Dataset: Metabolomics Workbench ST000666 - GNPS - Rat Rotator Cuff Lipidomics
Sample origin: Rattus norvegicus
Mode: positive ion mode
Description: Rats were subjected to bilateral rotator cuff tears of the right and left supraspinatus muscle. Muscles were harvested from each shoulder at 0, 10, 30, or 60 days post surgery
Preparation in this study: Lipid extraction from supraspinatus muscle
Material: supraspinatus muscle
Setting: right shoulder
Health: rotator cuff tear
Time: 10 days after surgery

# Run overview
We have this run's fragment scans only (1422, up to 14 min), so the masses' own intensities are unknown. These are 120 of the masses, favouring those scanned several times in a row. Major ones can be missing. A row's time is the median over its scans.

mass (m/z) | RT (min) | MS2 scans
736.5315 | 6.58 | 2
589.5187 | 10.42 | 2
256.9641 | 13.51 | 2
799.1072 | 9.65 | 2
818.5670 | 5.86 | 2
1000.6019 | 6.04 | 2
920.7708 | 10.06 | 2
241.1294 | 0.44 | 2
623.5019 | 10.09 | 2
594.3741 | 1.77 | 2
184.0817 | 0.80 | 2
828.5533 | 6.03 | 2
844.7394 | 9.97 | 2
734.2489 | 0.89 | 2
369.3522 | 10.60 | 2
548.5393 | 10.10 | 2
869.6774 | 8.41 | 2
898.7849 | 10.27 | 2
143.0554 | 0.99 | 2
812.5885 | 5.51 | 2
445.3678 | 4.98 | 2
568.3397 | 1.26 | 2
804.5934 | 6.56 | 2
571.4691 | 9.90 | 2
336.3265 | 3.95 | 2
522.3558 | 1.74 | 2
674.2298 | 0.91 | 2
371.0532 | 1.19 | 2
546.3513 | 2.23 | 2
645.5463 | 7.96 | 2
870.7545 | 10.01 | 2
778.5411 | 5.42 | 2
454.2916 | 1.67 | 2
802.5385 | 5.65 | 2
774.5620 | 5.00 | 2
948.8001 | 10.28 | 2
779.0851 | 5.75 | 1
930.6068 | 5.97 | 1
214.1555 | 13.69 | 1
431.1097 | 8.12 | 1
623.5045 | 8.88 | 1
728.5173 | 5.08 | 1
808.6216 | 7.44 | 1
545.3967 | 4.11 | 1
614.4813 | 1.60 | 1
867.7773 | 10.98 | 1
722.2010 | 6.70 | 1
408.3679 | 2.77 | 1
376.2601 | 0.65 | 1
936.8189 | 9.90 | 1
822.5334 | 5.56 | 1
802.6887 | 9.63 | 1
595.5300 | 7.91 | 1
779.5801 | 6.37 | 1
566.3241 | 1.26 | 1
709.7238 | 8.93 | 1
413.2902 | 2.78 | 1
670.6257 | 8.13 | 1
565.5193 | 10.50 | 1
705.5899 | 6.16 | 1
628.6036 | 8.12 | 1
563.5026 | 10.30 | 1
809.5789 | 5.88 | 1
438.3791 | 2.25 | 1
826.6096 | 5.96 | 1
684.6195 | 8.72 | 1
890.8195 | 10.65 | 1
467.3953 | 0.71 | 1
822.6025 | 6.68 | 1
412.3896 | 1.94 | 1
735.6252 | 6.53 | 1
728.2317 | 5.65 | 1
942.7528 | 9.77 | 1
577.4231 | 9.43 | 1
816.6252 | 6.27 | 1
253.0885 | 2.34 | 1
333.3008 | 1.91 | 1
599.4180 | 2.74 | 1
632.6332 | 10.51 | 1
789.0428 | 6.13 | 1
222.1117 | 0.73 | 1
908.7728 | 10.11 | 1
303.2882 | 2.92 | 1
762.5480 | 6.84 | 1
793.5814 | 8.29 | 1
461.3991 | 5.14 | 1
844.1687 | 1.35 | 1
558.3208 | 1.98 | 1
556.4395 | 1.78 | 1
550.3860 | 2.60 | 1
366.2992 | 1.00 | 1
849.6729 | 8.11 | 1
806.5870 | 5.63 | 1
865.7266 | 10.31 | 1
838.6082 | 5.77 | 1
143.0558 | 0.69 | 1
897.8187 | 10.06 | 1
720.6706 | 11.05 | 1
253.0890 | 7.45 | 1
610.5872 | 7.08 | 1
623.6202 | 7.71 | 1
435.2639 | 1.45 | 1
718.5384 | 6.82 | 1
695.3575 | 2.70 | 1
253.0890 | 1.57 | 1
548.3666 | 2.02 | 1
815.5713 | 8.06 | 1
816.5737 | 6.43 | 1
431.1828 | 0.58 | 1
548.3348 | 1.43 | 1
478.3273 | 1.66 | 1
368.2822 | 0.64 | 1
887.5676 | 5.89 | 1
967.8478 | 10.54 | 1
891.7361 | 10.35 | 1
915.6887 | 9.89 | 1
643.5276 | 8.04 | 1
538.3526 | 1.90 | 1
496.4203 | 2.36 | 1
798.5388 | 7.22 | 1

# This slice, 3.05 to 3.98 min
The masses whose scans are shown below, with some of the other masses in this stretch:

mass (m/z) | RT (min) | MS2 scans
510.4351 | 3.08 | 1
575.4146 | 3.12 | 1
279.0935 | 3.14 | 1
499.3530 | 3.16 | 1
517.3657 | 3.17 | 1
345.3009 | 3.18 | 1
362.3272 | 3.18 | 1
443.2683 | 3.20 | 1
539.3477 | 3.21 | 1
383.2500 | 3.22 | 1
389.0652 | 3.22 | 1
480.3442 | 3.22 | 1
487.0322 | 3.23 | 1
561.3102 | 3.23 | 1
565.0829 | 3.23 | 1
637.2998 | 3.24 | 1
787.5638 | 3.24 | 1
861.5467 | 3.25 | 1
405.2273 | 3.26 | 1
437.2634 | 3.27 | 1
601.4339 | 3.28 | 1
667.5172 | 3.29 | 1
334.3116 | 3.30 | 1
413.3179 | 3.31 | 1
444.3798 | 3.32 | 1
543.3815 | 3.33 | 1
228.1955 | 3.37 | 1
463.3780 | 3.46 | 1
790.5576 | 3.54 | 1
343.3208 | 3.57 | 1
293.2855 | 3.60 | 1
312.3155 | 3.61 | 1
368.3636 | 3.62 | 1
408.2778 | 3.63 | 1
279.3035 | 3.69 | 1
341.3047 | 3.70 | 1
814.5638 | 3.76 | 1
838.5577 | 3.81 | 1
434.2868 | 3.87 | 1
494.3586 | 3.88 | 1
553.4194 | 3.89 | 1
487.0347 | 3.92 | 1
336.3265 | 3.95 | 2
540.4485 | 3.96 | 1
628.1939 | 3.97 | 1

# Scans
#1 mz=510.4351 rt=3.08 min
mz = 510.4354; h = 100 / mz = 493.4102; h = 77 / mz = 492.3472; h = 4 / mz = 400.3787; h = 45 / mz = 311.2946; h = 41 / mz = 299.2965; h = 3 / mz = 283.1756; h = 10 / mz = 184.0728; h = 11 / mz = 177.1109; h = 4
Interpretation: Composition C27H60NO7+; not identified further. Confidence 0.94. Class: Organooxygen compounds. This scan alone may not settle the call.
Peaks: 283.1756 C12H27O7+; 400.3787 C24H50NO3+; 493.4102 C27H57O7+; 510.4354 precursor

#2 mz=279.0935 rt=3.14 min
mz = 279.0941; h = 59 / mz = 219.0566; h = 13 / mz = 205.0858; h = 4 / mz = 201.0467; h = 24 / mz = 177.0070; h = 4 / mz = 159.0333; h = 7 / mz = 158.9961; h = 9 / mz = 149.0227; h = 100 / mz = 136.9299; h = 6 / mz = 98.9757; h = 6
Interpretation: Composition C18H16OP+; not identified further. Some main peaks are unassigned, so the spectrum may be mixed.

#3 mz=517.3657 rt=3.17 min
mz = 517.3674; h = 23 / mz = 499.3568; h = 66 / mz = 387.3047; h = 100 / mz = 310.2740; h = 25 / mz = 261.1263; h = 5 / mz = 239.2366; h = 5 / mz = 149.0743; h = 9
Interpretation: Ion C27H53N2O5S+, likely [M+H]+ of C27H52N2O5S; structure open. Confidence 0.95. Class: Fatty Acyls.
Ranked candidates for C27H52N2O5S [M+H]+: CCCCCCCCCCCCCCCC(=O)SCCNC(=O)CCNC(=O)C(O)C(C)(C)CO (in silico), p=0.17; none of these, p=0.83
Peaks: 149.0743 C5H13N2OS+; 239.2366 C16H31O+; 310.2740 C19H36NO2+; 387.3047 C21H43N2O2S+; 499.3568 C27H51N2O4S+; 517.3674 precursor

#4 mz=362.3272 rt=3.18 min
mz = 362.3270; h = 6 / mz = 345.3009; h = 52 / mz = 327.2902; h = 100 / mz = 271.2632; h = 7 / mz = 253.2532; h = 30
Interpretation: Probably MG 17:0, C20H40O4, as [M+NH4]+. Confidence 0.83.
Peaks: 253.2532 C17H33O+; 271.2632 C17H35O2+; 327.2902 C20H39O3+; 345.3009 C20H41O4+; 362.3270 precursor

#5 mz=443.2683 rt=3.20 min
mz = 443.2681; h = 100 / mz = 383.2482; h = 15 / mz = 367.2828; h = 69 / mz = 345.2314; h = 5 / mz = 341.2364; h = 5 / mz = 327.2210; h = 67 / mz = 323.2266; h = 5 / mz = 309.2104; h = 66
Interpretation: Neutral losses: C2H4O2 to 383.2482. Ranked ion formulas (unconfirmed): C21H39N4O4S+, score 0.23.

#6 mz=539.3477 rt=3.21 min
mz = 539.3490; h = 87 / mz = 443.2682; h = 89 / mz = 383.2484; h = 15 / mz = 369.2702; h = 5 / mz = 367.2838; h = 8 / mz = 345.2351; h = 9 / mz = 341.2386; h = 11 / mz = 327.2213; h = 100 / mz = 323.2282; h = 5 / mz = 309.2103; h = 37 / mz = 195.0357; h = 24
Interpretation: Elutes with scan 3, and the two masses fit one molecule, C27H52N2O5S, as [M+H]+ there and [M+Na]+ here. So this ion is probably C27H52N2NaO5S+.
Peaks: 195.0357 C9H9NO2S+•; 309.2103 C15H33O4S+; 539.3490 precursor

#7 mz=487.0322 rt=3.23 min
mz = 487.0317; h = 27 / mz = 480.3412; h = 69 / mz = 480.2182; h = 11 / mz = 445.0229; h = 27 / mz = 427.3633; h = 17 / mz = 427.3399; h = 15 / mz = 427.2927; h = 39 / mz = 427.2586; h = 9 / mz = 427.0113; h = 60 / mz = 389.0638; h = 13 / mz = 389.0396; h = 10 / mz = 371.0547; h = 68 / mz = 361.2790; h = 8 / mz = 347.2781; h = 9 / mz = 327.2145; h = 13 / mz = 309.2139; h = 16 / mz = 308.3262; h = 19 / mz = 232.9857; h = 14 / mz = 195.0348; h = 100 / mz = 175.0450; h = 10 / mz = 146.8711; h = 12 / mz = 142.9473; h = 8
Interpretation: Neutral losses: C2H2O to 445.0229, C2H4O2 to 427.0113.

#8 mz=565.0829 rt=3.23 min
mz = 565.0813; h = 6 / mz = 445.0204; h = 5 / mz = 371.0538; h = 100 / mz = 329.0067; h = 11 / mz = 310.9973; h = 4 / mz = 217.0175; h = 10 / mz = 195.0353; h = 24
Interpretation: Ranked ion formulas (unconfirmed): C16H27N2O16P2+, score 0.13.

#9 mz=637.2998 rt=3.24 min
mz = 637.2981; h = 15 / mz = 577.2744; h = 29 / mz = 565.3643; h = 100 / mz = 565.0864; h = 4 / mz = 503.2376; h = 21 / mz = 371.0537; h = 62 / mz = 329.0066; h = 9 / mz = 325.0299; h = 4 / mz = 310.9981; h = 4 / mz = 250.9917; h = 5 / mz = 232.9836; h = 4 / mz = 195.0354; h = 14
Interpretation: Composition C34H46NaO10+; not identified further. This scan alone may not settle the call. Some main peaks are unassigned, so the spectrum may be mixed.

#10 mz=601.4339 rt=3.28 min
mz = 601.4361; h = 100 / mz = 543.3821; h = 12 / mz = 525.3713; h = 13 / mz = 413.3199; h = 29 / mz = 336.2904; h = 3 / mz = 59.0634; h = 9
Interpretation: Ranked ion formulas (unconfirmed): C32H62N2O6P+, score 0.09.

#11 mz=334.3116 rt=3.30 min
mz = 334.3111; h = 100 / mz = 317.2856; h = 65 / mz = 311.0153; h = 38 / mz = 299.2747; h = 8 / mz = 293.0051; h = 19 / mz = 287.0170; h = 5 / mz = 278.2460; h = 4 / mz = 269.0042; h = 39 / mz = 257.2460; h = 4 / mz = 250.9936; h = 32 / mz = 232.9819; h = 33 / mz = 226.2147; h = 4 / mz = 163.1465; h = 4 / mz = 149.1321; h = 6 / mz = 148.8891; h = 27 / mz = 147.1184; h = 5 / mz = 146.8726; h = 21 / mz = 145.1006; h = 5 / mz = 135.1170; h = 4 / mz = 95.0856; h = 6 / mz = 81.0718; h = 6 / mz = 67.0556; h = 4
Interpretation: Tentative composition C22H40NO+. Some main peaks are unassigned, so the spectrum may be mixed.

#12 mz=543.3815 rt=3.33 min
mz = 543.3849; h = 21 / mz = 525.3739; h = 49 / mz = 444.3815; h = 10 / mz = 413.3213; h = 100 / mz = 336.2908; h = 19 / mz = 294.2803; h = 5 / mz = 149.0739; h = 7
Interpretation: Tentative composition C29H55N2O5S+. Confidence 0.61.
Ranked candidates for C29H54N2O5S [M+H]+: CCCCCCCCC=CCCCCCCCC(=O)SCCNC(=O)CCNC(=O)C(O)C(C)(C)CO (in silico), p=0.15; none of these, p=0.85
Peaks: 149.0739 C5H13N2OS+; 294.2803 C19H36NO+; 336.2908 C21H38NO2+; 525.3739 C29H53N2O4S+; 543.3849 precursor

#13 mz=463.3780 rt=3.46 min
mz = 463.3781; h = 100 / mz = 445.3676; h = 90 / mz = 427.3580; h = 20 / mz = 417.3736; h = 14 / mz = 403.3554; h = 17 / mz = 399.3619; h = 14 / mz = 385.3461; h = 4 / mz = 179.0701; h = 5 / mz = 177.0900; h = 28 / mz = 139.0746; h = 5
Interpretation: Ion C29H51O4+, likely [M+H]+ of C29H50O4; structure open. Confidence 0.88.
Ranked candidates for C29H50O4 [M+H]+: CC1=C(C)C(=O)C2(CCC(C)(O)CCCC(C)CCCC(C)CCCC(C)C)OC2(C)C1=O, p=0.12; Alpha-Tocospiro A, CC(=O)C1(O)C(C)=C(C)C(=O)C12CCC(C)(CCCC(C)CCCC(C)CCCC(C)C)O2, p=0.11; CC1=C(CCC(C)(O)CCCC(C)CCCC(C)CCCC(C)C)C(=O)C2(C)OC2(C)C1=O, p=0.11; CC(=O)C12OC(C)(CCCC(C)CCCC(C)CCCC(C)C)CCC1(O)C(=O)C(C)=C2C, p=0.05; CC1=C2CCC(C)(CCCC(C)CCCC(C)CCCC(C)C)OC23OC3(C)C(C)(O)C1=O, p=0.03; none of these, p=0.58
Peaks: 139.0746 C8H11O2+; 177.0900 C11H13O2+; 179.0701 C10H11O3+; 385.3461 C27H45O+; 399.3619 C28H47O+; 403.3554 C27H47O2+; 417.3736 C28H49O2+; 427.3580 C29H47O2+; 445.3676 C29H49O3+; 463.3781 precursor

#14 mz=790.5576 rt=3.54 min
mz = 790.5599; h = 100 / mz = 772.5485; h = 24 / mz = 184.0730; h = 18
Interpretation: Composition C42H81NO10P+; not identified further. Confidence 0.92. Class: Glycerophospholipids.
Peaks: 184.0730 C5H15NO4P+; 772.5485 C42H79NO9P+; 790.5599 precursor

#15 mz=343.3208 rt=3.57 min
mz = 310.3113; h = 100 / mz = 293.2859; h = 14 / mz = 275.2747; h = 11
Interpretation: Tentative composition C21H43O3+. Some main peaks are unassigned, so the spectrum may be mixed.

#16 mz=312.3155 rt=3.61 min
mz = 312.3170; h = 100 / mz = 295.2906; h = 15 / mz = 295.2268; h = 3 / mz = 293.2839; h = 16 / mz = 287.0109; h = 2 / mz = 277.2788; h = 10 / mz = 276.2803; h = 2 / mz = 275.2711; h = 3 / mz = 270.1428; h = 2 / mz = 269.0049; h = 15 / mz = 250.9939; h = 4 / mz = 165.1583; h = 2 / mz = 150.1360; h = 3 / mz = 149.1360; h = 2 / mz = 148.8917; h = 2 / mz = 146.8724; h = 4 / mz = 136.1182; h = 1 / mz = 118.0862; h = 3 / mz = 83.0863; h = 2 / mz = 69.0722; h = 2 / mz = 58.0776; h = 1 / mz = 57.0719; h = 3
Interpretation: Neutral losses: H2O + NH3 to 277.2788. Small ions: 83.0863 C6H11+.

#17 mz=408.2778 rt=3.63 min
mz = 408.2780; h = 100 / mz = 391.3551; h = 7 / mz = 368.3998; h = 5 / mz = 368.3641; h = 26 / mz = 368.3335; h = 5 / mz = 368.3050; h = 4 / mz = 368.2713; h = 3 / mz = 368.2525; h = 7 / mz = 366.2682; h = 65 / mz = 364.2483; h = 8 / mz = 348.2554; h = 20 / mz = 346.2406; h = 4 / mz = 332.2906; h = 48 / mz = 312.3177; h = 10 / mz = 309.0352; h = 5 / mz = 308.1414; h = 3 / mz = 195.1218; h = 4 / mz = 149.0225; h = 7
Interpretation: Neutral losses: C2H2O to 366.2682, C2H4O2 to 348.2554.

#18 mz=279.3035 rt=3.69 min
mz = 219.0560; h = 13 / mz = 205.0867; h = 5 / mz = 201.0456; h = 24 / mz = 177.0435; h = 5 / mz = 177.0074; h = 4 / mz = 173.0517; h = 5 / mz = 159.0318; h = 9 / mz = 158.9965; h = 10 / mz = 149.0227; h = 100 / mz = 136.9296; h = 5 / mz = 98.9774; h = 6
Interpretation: Composition C20H39+; not identified further. Some main peaks are unassigned, so the spectrum may be mixed.

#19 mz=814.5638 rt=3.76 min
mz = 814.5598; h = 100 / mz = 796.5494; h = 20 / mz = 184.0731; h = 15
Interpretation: Tentative composition C44H81NO10P+. Confidence 0.83.
Peaks: 184.0731 C5H15NO4P+; 796.5494 C44H79NO9P+; 814.5598 precursor

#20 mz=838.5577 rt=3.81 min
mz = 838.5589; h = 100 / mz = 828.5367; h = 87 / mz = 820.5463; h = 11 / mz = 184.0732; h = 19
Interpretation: Tentative composition C46H81NO10P+.

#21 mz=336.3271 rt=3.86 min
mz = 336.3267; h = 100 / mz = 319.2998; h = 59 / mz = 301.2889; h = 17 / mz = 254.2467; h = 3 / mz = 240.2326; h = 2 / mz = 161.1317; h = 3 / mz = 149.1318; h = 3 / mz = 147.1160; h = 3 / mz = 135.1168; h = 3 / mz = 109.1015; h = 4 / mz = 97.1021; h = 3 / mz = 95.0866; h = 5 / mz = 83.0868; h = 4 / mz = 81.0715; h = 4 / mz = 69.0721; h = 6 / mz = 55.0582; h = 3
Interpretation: Composition C22H42NO+; not identified further. Confidence 0.99.
Peaks: 95.0866 C7H11+; 97.1021 C7H13+; 109.1015 C8H13+; 135.1168 C10H15+; 147.1160 C11H15+; 149.1318 C11H17+; 161.1317 C12H17+; 240.2326 C15H30NO+; 254.2467 C16H32NO+; 301.2889 C22H37+; 319.2998 C22H39O+; 336.3267 precursor

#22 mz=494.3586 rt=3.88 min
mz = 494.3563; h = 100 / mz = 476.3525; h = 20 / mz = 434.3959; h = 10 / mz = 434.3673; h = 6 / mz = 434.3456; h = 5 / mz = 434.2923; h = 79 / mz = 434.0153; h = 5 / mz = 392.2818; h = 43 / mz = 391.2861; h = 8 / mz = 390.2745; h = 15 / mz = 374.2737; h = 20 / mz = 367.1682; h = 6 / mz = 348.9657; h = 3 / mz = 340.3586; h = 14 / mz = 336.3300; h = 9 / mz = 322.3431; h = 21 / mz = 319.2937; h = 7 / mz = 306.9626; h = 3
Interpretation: Ranked ion formulas (unconfirmed): C27H48N3O5+, score 0.13.

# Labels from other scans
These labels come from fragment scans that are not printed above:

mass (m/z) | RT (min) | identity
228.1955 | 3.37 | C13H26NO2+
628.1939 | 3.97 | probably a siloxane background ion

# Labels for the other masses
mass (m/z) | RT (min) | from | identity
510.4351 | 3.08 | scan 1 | probably C27H60NO7+
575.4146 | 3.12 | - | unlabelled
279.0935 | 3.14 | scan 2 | probably C18H16OP+ (the spectrum may be mixed)
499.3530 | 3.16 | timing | probably [M+H-H2O]+ of the molecule that gives 517.3657 (C27H52N2O5S)
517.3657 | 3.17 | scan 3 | probably C27H52N2O5S [M+H]+
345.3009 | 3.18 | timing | probably [M+H]+ of the molecule that gives 362.3272 (likely MG 17:0)
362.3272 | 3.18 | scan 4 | likely MG 17:0, C20H40O4 [M+NH4]+
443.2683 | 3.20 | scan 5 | unlabelled
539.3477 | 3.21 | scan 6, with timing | probably [M+Na]+ of the molecule that gives 517.3657 (C27H52N2O5S)
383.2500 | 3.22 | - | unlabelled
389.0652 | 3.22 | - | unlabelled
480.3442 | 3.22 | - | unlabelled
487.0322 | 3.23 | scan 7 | unlabelled
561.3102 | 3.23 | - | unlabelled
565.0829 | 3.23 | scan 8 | unlabelled
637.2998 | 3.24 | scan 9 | probably C34H46NaO10+ (the spectrum may be mixed)
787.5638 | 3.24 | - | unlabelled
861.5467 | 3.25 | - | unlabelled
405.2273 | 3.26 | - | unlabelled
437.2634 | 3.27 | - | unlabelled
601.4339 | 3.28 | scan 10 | unlabelled
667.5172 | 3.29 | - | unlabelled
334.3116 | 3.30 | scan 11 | tentatively C22H40NO+ (the spectrum may be mixed)
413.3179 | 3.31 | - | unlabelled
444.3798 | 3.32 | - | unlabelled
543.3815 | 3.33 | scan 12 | tentatively C29H55N2O5S+
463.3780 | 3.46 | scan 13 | probably C29H50O4 [M+H]+
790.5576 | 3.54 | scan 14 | C42H81NO10P+
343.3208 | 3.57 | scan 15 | tentatively C21H43O3+ (the spectrum may be mixed)
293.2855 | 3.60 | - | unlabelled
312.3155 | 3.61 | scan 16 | unlabelled
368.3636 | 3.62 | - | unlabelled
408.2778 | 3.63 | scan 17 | unlabelled
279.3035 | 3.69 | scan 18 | probably C20H39+ (the spectrum may be mixed)
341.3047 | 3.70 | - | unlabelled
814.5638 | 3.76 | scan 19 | tentatively C44H81NO10P+
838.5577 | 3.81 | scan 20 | tentatively C46H81NO10P+
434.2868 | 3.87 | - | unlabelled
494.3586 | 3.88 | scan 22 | unlabelled
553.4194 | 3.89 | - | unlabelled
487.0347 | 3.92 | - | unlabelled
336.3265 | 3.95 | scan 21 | C22H42NO+
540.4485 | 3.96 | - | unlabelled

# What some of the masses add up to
- At 3.17 min, 3 masses probably come from one molecule, C27H52N2O5S: 517.3657 [M+H]+, 539.3477 [M+Na]+ and 499.3530 [M+H-H2O]+.
- At 3.18 min, 2 masses probably come from one molecule, likely MG 17:0 (C20H40O4): 362.3272 [M+NH4]+ and 345.3009 [M+H]+.